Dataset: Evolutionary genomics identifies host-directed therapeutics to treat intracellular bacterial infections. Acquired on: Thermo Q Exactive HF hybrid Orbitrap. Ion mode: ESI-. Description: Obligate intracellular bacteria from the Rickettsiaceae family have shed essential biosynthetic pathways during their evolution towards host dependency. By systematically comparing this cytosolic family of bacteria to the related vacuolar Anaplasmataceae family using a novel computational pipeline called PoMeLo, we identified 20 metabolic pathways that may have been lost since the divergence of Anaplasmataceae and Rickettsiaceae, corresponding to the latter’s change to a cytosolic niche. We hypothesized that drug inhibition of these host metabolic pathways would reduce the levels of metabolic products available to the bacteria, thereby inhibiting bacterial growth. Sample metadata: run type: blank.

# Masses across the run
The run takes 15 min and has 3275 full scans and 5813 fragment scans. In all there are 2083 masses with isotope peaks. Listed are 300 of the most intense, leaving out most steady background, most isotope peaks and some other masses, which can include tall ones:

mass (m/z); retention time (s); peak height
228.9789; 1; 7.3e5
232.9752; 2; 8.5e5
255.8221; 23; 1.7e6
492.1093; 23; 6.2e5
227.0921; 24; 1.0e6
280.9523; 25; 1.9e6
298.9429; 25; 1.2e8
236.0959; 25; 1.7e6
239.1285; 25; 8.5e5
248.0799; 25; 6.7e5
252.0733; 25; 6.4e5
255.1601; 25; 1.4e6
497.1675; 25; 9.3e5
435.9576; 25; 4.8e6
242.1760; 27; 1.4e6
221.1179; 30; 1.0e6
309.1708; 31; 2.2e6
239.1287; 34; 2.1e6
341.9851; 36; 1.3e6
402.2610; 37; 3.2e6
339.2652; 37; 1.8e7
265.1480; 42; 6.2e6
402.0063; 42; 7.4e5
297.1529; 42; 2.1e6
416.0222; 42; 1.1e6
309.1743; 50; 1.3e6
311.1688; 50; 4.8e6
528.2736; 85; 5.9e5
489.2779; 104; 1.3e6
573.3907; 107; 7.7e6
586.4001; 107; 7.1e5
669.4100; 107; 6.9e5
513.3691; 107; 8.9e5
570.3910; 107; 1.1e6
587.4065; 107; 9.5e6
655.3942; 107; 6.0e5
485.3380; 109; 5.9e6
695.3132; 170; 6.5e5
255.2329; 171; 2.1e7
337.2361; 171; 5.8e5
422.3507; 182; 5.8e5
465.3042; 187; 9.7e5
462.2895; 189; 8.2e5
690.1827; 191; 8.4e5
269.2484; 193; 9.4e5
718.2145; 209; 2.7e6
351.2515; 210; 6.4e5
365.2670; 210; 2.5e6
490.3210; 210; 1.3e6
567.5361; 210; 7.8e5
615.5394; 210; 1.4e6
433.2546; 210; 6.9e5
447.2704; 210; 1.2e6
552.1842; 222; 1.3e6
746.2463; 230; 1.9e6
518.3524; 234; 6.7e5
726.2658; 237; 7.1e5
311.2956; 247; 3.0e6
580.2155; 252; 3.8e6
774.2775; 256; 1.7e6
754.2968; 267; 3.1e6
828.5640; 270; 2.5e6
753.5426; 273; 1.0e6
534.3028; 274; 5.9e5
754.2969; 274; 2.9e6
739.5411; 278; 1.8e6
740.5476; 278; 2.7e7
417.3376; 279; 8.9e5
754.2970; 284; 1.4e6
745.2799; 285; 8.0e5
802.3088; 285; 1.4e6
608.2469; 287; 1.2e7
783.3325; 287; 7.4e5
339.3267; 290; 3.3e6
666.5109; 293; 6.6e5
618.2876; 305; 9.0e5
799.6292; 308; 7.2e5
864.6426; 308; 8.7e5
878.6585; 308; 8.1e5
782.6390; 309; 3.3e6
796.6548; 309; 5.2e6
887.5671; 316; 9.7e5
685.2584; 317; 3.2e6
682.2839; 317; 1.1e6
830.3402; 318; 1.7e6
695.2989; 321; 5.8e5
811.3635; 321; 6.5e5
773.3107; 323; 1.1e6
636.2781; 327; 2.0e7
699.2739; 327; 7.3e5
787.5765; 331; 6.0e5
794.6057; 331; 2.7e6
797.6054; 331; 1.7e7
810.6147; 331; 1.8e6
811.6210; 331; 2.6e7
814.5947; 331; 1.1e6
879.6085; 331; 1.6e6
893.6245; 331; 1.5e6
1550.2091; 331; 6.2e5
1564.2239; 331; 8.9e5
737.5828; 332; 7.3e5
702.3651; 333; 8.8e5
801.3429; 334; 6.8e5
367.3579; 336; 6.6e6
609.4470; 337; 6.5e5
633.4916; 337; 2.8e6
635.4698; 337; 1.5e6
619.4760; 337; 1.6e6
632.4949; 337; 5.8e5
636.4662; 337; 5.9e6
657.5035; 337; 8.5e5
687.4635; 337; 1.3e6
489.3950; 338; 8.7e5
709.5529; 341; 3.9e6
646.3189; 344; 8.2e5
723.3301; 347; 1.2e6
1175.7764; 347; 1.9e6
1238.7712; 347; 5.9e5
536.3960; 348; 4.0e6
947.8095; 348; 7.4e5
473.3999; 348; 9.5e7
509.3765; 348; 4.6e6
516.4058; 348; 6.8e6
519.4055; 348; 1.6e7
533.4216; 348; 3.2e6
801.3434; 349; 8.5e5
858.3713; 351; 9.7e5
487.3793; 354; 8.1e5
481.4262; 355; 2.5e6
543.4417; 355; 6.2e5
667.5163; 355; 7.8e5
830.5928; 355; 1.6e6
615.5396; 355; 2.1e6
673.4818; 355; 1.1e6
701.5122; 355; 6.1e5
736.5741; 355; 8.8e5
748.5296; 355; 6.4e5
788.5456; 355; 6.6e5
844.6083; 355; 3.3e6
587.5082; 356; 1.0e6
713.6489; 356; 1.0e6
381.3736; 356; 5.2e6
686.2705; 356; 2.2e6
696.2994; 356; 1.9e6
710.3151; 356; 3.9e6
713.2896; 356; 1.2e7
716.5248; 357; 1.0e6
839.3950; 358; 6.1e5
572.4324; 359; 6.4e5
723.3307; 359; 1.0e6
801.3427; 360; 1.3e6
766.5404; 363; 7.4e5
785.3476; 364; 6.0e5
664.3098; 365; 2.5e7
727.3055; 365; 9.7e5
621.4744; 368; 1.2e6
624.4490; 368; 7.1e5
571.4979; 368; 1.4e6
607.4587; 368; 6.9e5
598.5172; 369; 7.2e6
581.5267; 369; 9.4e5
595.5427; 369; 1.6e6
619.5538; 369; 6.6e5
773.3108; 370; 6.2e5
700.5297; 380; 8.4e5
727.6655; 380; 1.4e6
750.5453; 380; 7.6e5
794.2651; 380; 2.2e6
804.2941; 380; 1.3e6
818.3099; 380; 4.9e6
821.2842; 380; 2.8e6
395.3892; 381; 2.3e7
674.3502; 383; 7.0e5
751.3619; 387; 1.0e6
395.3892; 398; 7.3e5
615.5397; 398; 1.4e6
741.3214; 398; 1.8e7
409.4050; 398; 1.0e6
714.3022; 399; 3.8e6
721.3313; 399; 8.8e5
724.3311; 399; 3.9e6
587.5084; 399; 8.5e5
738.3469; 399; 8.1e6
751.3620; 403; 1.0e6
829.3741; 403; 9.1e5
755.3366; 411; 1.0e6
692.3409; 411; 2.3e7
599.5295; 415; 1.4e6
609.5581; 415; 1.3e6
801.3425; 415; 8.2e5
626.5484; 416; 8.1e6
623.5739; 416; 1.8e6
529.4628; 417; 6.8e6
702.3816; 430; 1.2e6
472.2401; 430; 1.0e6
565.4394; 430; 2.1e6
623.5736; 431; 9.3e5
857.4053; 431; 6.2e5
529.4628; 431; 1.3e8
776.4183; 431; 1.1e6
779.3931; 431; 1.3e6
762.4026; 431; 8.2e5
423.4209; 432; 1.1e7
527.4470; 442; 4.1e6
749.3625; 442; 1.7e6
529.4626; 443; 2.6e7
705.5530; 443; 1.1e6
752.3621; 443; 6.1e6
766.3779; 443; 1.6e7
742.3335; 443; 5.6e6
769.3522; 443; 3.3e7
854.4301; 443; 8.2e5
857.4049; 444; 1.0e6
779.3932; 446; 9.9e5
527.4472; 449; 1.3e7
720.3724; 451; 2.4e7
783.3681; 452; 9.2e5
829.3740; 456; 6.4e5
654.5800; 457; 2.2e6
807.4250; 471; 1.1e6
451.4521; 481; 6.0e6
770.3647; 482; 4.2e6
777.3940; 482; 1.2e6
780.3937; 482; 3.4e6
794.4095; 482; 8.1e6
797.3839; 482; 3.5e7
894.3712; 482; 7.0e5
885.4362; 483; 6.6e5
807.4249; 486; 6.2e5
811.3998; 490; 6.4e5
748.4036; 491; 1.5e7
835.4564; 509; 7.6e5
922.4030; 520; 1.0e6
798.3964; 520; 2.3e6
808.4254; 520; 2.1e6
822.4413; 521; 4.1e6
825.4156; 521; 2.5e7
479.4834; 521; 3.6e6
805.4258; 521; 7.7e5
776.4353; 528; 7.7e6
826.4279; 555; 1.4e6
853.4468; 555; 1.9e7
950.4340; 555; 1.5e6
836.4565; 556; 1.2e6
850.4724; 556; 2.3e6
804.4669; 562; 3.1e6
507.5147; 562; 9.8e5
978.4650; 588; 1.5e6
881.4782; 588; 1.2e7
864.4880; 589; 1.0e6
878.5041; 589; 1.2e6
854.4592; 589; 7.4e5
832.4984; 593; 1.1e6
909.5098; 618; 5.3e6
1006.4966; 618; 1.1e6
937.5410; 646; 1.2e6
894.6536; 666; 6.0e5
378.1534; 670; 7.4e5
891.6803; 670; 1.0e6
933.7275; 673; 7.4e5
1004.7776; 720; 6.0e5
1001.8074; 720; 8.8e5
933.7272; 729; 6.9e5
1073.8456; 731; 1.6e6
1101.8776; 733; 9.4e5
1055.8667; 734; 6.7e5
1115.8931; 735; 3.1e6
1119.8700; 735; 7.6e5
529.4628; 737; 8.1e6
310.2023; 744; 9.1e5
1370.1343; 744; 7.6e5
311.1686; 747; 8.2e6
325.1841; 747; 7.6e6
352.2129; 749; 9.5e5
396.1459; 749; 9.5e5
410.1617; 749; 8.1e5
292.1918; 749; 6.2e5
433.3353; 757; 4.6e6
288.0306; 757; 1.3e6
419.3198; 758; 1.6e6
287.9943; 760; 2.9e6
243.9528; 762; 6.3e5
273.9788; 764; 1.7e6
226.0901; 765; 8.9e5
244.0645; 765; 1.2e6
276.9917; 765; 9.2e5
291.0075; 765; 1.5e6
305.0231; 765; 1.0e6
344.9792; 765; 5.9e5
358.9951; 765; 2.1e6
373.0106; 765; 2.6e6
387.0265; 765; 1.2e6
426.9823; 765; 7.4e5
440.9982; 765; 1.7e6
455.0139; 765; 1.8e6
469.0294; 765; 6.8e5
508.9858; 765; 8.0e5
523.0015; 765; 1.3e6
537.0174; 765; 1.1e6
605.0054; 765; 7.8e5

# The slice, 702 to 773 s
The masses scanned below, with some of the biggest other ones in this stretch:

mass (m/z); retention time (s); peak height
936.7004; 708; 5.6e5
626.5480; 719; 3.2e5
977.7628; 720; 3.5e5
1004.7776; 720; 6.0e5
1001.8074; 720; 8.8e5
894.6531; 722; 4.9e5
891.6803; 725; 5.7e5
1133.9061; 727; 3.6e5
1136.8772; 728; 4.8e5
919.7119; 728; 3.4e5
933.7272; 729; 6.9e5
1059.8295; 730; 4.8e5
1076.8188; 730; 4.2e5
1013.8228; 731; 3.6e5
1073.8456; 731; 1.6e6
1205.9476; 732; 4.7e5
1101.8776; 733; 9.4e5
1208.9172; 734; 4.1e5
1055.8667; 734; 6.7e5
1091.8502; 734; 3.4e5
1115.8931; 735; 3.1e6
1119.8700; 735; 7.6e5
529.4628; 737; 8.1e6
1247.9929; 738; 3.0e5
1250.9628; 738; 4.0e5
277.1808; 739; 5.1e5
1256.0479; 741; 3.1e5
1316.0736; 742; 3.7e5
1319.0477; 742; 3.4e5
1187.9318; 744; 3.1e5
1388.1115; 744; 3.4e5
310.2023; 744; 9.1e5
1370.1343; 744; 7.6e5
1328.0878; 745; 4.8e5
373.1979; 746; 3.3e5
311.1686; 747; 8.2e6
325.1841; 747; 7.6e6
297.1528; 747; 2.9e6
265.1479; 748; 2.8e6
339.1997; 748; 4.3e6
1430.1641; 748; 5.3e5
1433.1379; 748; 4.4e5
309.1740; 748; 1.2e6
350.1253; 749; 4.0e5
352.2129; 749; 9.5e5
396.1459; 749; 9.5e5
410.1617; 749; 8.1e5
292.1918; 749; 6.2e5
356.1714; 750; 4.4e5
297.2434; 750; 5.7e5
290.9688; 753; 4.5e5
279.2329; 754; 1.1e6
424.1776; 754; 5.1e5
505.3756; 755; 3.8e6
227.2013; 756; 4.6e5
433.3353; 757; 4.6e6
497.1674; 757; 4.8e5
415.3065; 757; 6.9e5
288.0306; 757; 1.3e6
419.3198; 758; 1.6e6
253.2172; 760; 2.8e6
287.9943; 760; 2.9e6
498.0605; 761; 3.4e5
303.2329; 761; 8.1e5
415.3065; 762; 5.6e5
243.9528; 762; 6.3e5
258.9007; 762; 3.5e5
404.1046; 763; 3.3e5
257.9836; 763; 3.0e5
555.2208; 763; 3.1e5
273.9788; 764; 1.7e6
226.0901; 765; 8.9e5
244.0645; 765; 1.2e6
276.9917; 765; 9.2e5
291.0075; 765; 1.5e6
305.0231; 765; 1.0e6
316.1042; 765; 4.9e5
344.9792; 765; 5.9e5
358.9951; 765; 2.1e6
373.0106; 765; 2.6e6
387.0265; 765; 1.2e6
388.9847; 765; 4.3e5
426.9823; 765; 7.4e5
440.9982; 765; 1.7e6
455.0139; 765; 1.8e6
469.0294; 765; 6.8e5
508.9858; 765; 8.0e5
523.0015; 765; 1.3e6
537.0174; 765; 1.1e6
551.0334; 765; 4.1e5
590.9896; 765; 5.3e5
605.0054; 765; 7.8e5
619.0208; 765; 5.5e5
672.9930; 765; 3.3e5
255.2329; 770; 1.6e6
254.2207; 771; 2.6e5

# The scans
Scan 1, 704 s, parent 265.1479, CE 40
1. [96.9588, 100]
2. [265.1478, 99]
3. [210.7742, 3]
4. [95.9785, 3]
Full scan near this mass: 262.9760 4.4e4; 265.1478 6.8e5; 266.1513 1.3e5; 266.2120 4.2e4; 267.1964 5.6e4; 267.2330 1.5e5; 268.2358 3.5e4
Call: Composition C12H25O4S-; not identified further. A better scan would help confirm this.

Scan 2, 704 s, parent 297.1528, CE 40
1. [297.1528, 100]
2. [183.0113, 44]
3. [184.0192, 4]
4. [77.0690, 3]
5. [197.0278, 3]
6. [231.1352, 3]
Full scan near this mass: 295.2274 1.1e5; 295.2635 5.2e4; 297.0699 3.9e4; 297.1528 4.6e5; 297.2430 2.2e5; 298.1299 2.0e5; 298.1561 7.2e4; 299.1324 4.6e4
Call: Likely C10-LAS, CCCCCCC(CCC)c1ccc(S(=O)(=O)O)cc1 or a close isomer (C16H26O3S, [M-H]-). Estimated probability 0.72.
Assigned peaks: 297.1528: C16H25O3S- (precursor); 197.0278: C9H9O3S-; 183.0113: C8H7O3S-
Structure candidates for C16H26O3S [M-H]-, most likely first: C10-LAS, CCCCCCC(CCC)c1ccc(S(=O)(=O)O)cc1: 9%; 4-decan-3-ylbenzenesulfonic acid, CCCCCCCC(CC)c1ccc(S(=O)(=O)O)cc1: 5%; not listed: 86%

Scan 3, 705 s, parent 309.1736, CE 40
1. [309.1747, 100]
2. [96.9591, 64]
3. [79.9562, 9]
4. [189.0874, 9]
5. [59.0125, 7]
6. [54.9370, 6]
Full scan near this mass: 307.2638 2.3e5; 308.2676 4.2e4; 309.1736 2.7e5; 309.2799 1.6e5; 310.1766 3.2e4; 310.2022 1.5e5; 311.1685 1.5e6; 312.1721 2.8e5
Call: Likely C12-ae1s (tentative), CCCCCCCCCCCCOCCOS(=O)(=O)O or a close isomer (C14H30O5S, [M-H]-). Estimated probability 0.76. Likely class: Organic sulfuric acids and derivatives. A better scan would help confirm this.
Assigned peaks: 309.1747: C14H29O5S- (precursor); 96.9591: HO4S-

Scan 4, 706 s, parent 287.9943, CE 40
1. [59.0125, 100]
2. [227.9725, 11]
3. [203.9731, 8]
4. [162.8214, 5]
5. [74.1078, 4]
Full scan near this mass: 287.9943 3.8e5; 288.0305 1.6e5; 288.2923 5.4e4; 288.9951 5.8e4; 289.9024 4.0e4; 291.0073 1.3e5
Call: Losses from the precursor: C2H4O2 to 227.9725. Candidate ion formulas, none certain: C8H8N3O5P2-, score 0.13. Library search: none.

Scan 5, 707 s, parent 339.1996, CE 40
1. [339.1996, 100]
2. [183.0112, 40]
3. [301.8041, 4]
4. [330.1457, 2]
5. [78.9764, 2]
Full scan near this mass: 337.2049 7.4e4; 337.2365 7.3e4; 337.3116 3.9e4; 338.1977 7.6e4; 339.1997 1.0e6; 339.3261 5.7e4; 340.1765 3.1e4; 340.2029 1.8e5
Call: C19H31O3S-; most likely C19H32O3S as [M-H]-. No structure assigned. A better scan would help confirm this. Estimated probability 0.84.
Assigned peaks: 339.1996: C19H31O3S- (precursor); 183.0112: C8H7O3S-
Structure candidates for C19H32O3S [M-H]-, most likely first: 4-tridecylbenzenesulfonic acid, CCCCCCCCCCCCCc1ccc(S(=O)(=O)O)cc1: 28%; not listed: 72%

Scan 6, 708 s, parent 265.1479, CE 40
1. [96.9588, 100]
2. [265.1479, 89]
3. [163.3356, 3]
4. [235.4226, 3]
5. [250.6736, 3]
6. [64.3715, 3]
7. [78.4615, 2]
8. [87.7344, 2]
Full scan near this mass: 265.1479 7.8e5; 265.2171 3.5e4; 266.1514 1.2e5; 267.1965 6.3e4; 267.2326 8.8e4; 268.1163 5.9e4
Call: Composition C12H25O4S-; not identified further. A better scan would help confirm this.

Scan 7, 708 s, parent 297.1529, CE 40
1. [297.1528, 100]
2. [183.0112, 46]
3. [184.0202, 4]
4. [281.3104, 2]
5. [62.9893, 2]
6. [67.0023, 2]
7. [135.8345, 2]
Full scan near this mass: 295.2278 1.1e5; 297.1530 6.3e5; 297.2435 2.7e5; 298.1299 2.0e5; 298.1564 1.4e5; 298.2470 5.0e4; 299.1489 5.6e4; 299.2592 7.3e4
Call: C16H25O3S-; most likely C16H26O3S as [M-H]-. No structure assigned. Estimated probability 0.93. Likely class: Benzene and substituted derivatives. A better scan would help confirm this.
Assigned peaks: 297.1528: C16H25O3S- (precursor); 183.0112: C8H7O3S-
Structure candidates for C16H26O3S [M-H]-, most likely first: 4-decan-3-ylbenzenesulfonic acid, CCCCCCCC(CC)c1ccc(S(=O)(=O)O)cc1: 17%; 4-decan-2-ylbenzenesulfonic acid, CCCCCCCCC(C)c1ccc(S(=O)(=O)O)cc1: 6%; 4-decylbenzenesulfonic acid, CCCCCCCCCCc1ccc(S(=O)(=O)O)cc1: 4%; 4-decan-5-ylbenzenesulfonic acid, CCCCCC(CCCC)c1ccc(S(=O)(=O)O)cc1: 4%; C10-LAS, CCCCCCC(CCC)c1ccc(S(=O)(=O)O)cc1: 3%; not listed: 66%

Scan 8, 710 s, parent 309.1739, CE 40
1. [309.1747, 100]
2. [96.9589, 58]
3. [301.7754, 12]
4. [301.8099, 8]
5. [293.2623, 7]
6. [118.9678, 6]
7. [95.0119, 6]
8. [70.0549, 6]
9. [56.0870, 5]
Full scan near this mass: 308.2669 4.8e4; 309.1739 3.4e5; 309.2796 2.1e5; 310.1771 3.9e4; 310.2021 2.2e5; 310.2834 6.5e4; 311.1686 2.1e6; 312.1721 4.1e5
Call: Composition C14H29O5S-; not identified further. A better scan would help confirm this.

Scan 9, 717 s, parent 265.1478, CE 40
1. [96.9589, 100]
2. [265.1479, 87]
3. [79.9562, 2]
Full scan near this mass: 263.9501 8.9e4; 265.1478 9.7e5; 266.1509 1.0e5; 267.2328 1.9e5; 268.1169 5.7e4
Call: Tentative composition C12H25O4S-. A better scan would help confirm this.

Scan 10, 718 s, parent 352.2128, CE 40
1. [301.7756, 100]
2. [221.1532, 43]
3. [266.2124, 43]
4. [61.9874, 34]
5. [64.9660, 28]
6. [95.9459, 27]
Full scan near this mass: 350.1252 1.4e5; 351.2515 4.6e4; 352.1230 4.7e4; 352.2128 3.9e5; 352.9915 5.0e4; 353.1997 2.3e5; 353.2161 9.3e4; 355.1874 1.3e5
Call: Tentative composition C19H30NO5-. A better scan would help confirm this. Much of the strong signal is not assigned to this ion.

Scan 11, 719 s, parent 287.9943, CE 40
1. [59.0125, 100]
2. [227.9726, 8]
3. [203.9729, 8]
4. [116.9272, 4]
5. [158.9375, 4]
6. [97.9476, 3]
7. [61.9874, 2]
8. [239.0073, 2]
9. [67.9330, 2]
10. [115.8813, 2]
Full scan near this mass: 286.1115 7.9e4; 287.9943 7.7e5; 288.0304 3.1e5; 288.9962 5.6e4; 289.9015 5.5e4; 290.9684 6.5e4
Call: Candidate ion formulas, none certain: C8H8N3O5P2-, score 0.42. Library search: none.

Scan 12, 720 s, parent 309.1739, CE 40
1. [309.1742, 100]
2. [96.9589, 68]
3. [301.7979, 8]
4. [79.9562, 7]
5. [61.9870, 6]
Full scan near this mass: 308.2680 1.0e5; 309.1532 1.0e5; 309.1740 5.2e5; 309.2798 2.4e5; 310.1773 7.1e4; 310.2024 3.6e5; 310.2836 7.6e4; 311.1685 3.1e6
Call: Composition C14H29O5S-; not identified further. A better scan would help confirm this.

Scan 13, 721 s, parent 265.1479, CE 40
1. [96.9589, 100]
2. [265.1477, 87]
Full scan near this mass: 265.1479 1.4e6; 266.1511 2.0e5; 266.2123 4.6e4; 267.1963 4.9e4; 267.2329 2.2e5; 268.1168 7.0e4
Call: Composition C12H25O4S-; not identified further. A better scan would help confirm this.

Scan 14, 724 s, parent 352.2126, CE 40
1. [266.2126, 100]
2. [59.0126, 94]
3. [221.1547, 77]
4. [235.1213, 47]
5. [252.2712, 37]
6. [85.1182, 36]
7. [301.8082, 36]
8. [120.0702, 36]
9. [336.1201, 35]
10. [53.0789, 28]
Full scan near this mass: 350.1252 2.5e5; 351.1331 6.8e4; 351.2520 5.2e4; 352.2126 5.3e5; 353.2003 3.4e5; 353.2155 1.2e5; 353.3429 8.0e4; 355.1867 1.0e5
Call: Tentative composition C19H30NO5-. A better scan would help confirm this.

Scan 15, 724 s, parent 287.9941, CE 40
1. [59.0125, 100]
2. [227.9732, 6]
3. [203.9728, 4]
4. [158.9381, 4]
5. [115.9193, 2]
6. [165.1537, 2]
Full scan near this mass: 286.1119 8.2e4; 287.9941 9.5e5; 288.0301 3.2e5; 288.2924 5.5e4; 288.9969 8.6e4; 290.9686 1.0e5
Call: Candidate ion formulas, none certain: C8H8N3O5P2-, score 0.28. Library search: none.

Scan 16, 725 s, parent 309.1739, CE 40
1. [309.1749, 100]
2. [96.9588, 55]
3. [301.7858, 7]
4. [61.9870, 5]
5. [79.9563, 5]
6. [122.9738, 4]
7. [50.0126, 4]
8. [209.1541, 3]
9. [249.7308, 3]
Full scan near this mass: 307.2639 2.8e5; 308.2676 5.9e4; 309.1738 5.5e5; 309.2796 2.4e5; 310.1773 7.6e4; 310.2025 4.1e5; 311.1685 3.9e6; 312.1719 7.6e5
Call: Composition C14H29O5S-; not identified further. A better scan would help confirm this.

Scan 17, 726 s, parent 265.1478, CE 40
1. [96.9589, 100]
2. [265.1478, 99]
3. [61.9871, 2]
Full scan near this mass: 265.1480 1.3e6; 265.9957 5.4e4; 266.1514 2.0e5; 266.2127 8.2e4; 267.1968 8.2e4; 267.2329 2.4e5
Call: Composition C12H25O4S-; not identified further. A better scan would help confirm this.

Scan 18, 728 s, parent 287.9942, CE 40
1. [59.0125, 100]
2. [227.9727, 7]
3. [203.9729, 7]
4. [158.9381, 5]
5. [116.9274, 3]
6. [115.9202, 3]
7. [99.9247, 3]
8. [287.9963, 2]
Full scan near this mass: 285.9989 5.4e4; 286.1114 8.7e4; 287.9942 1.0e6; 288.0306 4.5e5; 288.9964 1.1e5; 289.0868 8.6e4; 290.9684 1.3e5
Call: Candidate ion formulas, none certain: C8H8N3O5P2-, score 0.46. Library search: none.

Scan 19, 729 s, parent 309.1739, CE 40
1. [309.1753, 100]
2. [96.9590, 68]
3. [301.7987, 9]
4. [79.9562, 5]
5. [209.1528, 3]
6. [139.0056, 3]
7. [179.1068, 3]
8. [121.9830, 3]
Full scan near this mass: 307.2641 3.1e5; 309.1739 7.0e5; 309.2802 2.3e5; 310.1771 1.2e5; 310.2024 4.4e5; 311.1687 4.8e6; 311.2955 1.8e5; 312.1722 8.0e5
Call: Composition C14H29O5S-; not identified further. A better scan would help confirm this.

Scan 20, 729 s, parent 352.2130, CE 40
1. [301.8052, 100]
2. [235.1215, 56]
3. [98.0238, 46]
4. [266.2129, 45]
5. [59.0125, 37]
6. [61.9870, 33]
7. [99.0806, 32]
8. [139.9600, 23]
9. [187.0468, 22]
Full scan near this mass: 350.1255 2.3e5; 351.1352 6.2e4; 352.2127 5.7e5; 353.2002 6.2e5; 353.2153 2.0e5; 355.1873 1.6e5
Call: Tentative composition C19H30NO5-. A better scan would help confirm this.

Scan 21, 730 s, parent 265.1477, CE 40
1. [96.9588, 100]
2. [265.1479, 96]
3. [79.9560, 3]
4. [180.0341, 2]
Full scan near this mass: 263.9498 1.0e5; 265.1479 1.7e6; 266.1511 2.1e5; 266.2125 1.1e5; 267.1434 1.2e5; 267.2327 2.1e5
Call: Composition C12H25O4S-; not identified further. A better scan would help confirm this.

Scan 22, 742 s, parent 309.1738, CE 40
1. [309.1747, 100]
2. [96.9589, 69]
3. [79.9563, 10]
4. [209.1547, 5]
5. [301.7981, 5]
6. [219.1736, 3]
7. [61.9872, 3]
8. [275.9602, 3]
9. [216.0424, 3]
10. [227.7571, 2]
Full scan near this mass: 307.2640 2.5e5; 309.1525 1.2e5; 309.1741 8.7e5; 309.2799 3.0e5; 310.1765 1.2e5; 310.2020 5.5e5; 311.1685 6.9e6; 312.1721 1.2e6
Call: Composition C14H29O5S-; not identified further. A better scan would help confirm this.

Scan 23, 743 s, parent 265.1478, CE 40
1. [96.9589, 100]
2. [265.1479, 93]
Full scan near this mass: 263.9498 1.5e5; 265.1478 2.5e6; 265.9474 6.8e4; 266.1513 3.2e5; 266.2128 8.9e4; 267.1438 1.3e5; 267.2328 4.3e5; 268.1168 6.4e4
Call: C12H25O4S-; most likely C12H26O4S as [M-H]-. No structure assigned.

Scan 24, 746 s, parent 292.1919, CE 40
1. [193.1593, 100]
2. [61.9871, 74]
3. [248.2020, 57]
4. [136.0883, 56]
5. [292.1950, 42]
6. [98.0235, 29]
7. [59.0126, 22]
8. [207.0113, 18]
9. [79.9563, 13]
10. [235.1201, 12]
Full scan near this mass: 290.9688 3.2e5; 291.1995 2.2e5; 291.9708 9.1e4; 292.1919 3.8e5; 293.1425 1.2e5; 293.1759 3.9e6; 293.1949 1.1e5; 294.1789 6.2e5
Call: Losses from the precursor: CO2 to 248.2020. Formula: undetermined. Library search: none.

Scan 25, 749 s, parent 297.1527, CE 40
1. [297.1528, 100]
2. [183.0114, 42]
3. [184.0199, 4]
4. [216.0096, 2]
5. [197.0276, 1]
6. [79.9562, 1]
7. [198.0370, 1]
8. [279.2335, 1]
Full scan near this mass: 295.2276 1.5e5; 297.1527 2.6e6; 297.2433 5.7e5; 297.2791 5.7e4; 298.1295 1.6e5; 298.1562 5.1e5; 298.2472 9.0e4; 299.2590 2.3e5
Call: C16H25O3S-; most likely C16H26O3S as [M-H]-. No structure assigned. Estimated probability 0.99. Likely class: Benzene and substituted derivatives.
Assigned peaks: 297.1528: C16H25O3S- (precursor); 184.0199: C8H8O3S-•; 183.0114: C8H7O3S-
Structure candidates for C16H26O3S [M-H]-, most likely first: 4-decan-3-ylbenzenesulfonic acid, CCCCCCCC(CC)c1ccc(S(=O)(=O)O)cc1: 19%; 4-decan-2-ylbenzenesulfonic acid, CCCCCCCCC(C)c1ccc(S(=O)(=O)O)cc1: 7%; 4-decylbenzenesulfonic acid, CCCCCCCCCCc1ccc(S(=O)(=O)O)cc1: 5%; 4-decan-5-ylbenzenesulfonic acid, CCCCCC(CCCC)c1ccc(S(=O)(=O)O)cc1: 4%; C10-LAS, CCCCCCC(CCC)c1ccc(S(=O)(=O)O)cc1: 4%; not listed: 61%

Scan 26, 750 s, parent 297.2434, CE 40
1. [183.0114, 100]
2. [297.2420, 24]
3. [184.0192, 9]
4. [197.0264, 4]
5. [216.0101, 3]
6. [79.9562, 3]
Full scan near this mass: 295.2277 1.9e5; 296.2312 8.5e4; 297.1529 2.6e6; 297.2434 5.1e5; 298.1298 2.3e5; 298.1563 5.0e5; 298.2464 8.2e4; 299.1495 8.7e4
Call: C18H33O3-; most likely C18H34O3 as [M-H]-. No structure assigned. The spectrum may be mixed.

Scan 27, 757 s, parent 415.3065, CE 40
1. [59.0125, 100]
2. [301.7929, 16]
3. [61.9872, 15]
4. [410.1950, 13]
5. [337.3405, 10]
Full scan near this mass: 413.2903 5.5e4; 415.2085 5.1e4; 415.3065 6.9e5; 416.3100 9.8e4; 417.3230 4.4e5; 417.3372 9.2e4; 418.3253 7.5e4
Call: Tentative composition C23H43O6-. A better scan would help confirm this.

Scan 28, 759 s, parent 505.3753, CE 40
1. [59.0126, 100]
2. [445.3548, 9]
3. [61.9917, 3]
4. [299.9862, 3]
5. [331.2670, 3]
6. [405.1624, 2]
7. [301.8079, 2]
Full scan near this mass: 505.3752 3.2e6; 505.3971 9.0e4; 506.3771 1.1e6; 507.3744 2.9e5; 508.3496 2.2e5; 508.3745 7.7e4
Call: Candidate ion formulas, none certain: C28H49N4O4-, score 0.26. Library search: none.

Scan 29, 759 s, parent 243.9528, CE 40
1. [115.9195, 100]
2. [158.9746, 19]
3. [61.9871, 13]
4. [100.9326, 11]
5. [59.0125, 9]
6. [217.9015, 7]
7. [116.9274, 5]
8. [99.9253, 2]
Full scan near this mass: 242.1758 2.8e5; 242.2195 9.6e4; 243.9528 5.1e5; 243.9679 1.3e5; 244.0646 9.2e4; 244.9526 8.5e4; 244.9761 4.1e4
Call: Likely inorganic or metal-containing ion. Estimated probability 0.80.

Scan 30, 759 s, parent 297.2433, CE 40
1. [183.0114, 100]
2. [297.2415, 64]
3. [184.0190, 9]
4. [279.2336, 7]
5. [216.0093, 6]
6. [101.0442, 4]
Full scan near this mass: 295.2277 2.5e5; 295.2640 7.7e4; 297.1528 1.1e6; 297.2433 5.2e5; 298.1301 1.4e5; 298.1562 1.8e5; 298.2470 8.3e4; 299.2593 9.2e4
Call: A weak lead: FA 18:1;O, C18H34O3, [M-H]-. The spectrum may be mixed.

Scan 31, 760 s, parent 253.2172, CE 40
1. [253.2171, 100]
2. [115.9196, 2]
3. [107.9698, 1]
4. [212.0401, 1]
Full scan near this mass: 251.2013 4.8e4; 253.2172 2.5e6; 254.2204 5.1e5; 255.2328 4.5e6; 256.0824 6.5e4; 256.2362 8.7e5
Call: Tentative composition C16H29O2-.

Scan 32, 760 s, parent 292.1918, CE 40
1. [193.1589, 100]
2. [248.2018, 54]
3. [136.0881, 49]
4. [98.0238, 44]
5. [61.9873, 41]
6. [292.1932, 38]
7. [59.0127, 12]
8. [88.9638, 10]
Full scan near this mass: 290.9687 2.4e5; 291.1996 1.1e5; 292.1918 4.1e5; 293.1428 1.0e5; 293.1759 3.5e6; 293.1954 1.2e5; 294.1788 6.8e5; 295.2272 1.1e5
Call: Losses from the precursor: CO2 to 248.2018. Formula: undetermined. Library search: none.

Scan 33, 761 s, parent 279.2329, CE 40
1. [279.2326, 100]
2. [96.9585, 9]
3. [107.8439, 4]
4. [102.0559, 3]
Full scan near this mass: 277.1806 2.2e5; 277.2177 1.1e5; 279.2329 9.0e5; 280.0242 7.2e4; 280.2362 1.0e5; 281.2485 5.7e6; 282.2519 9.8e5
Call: Tentative composition C18H31O2-. A better scan would help confirm this.

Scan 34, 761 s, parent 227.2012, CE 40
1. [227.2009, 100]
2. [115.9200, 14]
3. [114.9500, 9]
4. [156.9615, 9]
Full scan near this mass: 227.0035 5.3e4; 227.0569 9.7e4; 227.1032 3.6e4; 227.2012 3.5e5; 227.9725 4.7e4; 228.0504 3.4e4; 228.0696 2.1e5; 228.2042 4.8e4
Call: Tentative composition C14H27O2-. A better scan would help confirm this.

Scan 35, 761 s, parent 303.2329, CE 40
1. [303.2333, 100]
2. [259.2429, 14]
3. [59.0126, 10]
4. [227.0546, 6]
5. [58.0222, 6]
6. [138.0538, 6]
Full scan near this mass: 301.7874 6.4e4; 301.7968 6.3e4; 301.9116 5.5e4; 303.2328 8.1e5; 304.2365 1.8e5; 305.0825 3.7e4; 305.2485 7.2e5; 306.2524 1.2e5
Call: C20H31O2-; most likely C20H32O2 as [M-H]-. No structure assigned.

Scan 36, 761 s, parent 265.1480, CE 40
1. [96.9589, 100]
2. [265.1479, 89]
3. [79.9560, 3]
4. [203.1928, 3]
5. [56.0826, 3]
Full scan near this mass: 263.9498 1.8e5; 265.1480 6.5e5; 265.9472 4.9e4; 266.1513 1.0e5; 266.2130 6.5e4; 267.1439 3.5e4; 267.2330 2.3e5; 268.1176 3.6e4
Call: Composition C12H25O4S-; not identified further. A better scan would help confirm this.

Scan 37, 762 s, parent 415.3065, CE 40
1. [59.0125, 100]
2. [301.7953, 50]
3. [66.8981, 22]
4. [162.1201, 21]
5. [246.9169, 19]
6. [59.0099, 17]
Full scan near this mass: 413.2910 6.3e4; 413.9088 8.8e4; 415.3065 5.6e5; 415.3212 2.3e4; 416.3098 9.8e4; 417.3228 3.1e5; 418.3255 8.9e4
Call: Tentative composition C23H43O6-. A better scan would help confirm this. Much of the strong signal is not assigned to this ion.

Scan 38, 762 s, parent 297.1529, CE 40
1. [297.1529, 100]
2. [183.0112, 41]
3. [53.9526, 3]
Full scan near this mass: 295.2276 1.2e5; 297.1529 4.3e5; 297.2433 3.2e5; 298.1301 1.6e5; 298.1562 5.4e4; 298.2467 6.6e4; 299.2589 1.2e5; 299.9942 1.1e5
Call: C16H25O3S-; most likely C16H26O3S as [M-H]-. No structure assigned. Estimated probability 0.93. Likely class: Benzene and substituted derivatives. A better scan would help confirm this.
Assigned peaks: 297.1529: C16H25O3S- (precursor); 183.0112: C8H7O3S-
Structure candidates for C16H26O3S [M-H]-, most likely first: 4-decan-3-ylbenzenesulfonic acid, CCCCCCCC(CC)c1ccc(S(=O)(=O)O)cc1: 17%; 4-decan-2-ylbenzenesulfonic acid, CCCCCCCCC(C)c1ccc(S(=O)(=O)O)cc1: 6%; 4-decylbenzenesulfonic acid, CCCCCCCCCCc1ccc(S(=O)(=O)O)cc1: 4%; 4-decan-5-ylbenzenesulfonic acid, CCCCCC(CCCC)c1ccc(S(=O)(=O)O)cc1: 4%; C10-LAS, CCCCCCC(CCC)c1ccc(S(=O)(=O)O)cc1: 3%; not listed: 66%

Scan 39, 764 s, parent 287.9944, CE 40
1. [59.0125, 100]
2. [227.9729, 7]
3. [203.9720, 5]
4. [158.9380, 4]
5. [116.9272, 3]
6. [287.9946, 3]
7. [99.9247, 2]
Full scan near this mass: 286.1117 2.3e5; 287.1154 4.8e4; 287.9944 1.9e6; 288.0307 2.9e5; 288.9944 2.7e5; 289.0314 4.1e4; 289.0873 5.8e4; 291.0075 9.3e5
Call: Candidate ion formulas, none certain: C10H8Cl2N3O3-, score 0.15. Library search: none.

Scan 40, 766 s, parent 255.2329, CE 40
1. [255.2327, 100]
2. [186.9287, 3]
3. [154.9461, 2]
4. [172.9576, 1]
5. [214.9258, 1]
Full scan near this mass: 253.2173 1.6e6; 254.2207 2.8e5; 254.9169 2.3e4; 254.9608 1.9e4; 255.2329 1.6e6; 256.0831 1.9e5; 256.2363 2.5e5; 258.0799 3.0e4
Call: Tentative composition C16H31O2-.

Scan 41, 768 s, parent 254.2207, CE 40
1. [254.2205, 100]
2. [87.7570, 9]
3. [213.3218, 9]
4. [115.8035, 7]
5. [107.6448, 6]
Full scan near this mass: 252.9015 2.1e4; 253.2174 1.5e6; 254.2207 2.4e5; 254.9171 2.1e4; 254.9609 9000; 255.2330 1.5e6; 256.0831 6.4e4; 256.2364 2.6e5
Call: Tentative composition C16H29O2-. The selected precursor is its M+1 isotope peak.

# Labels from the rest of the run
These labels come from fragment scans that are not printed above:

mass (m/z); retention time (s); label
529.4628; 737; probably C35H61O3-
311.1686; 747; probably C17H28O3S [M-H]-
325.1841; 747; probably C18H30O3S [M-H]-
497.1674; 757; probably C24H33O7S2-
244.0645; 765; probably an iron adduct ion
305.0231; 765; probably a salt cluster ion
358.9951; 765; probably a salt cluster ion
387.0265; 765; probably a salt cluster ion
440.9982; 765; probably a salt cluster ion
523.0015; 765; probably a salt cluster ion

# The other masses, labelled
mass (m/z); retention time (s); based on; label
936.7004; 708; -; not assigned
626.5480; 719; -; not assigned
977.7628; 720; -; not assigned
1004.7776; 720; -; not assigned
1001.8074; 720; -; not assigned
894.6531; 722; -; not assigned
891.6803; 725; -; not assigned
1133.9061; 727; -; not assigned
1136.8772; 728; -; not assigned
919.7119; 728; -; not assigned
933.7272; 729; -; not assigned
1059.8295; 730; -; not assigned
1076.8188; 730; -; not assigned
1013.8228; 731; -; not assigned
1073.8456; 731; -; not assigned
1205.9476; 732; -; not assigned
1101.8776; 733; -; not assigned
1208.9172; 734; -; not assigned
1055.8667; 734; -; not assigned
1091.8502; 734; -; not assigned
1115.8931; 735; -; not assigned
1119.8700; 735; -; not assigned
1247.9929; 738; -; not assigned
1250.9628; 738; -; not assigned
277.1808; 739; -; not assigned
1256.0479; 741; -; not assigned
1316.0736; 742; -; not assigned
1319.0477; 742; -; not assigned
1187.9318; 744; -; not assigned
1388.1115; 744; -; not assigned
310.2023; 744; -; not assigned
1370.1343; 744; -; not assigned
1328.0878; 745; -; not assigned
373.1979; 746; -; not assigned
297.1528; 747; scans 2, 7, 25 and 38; likely C10-LAS or an isomer, C16H26O3S [M-H]-, usually a lab contaminant
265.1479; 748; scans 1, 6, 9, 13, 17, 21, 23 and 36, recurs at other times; probably C12H26O4S [M-H]- (perhaps background, or a peak's tail)
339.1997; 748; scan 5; probably C19H32O3S [M-H]-
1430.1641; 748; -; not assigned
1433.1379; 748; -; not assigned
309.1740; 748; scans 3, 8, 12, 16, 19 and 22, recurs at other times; likely C12-ae1s (tentative) or an isomer, C14H30O5S [M-H]-, usually a lab contaminant (perhaps background, or a peak's tail)
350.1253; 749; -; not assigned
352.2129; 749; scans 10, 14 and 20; tentatively C19H30NO5- (the spectrum may be mixed)
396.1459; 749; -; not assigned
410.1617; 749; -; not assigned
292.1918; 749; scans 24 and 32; not assigned
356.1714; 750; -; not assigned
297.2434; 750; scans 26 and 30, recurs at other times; tentatively FA 18:1;O, C18H34O3 [M-H]- (the spectrum may be mixed) (perhaps background, or a peak's tail)
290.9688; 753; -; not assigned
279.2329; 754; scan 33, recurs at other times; tentatively C18H31O2- (perhaps background, or a peak's tail)
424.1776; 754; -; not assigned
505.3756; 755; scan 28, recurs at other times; not assigned (perhaps background, or a peak's tail)
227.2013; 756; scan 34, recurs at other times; tentatively C14H27O2- (perhaps background, or a peak's tail)
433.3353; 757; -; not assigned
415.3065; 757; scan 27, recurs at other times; tentatively C23H43O6- (perhaps background, or a peak's tail)
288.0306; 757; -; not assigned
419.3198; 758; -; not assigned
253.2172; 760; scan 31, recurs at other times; tentatively C16H29O2- (perhaps background, or a peak's tail)
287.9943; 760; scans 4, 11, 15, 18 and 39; not assigned
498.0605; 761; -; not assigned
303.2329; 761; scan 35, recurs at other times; probably C20H32O2 [M-H]- (perhaps background, or a peak's tail)
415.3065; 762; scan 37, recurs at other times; tentatively C23H43O6- (the spectrum may be mixed) (perhaps background, or a peak's tail)
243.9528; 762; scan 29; probably an inorganic or metal-containing ion
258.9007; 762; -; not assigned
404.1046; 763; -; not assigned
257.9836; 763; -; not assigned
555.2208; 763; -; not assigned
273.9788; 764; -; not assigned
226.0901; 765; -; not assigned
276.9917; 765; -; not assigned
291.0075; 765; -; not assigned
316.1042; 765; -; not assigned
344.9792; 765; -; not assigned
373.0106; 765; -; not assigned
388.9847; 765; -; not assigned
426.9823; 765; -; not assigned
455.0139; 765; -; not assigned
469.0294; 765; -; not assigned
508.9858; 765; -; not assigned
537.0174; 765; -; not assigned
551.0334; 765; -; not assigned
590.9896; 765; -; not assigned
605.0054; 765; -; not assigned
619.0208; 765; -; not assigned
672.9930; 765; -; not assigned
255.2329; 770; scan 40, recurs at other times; tentatively C16H31O2- (perhaps background, or a peak's tail)
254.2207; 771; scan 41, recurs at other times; perhaps an isotope peak of C16H29O2- (perhaps background, or a peak's tail)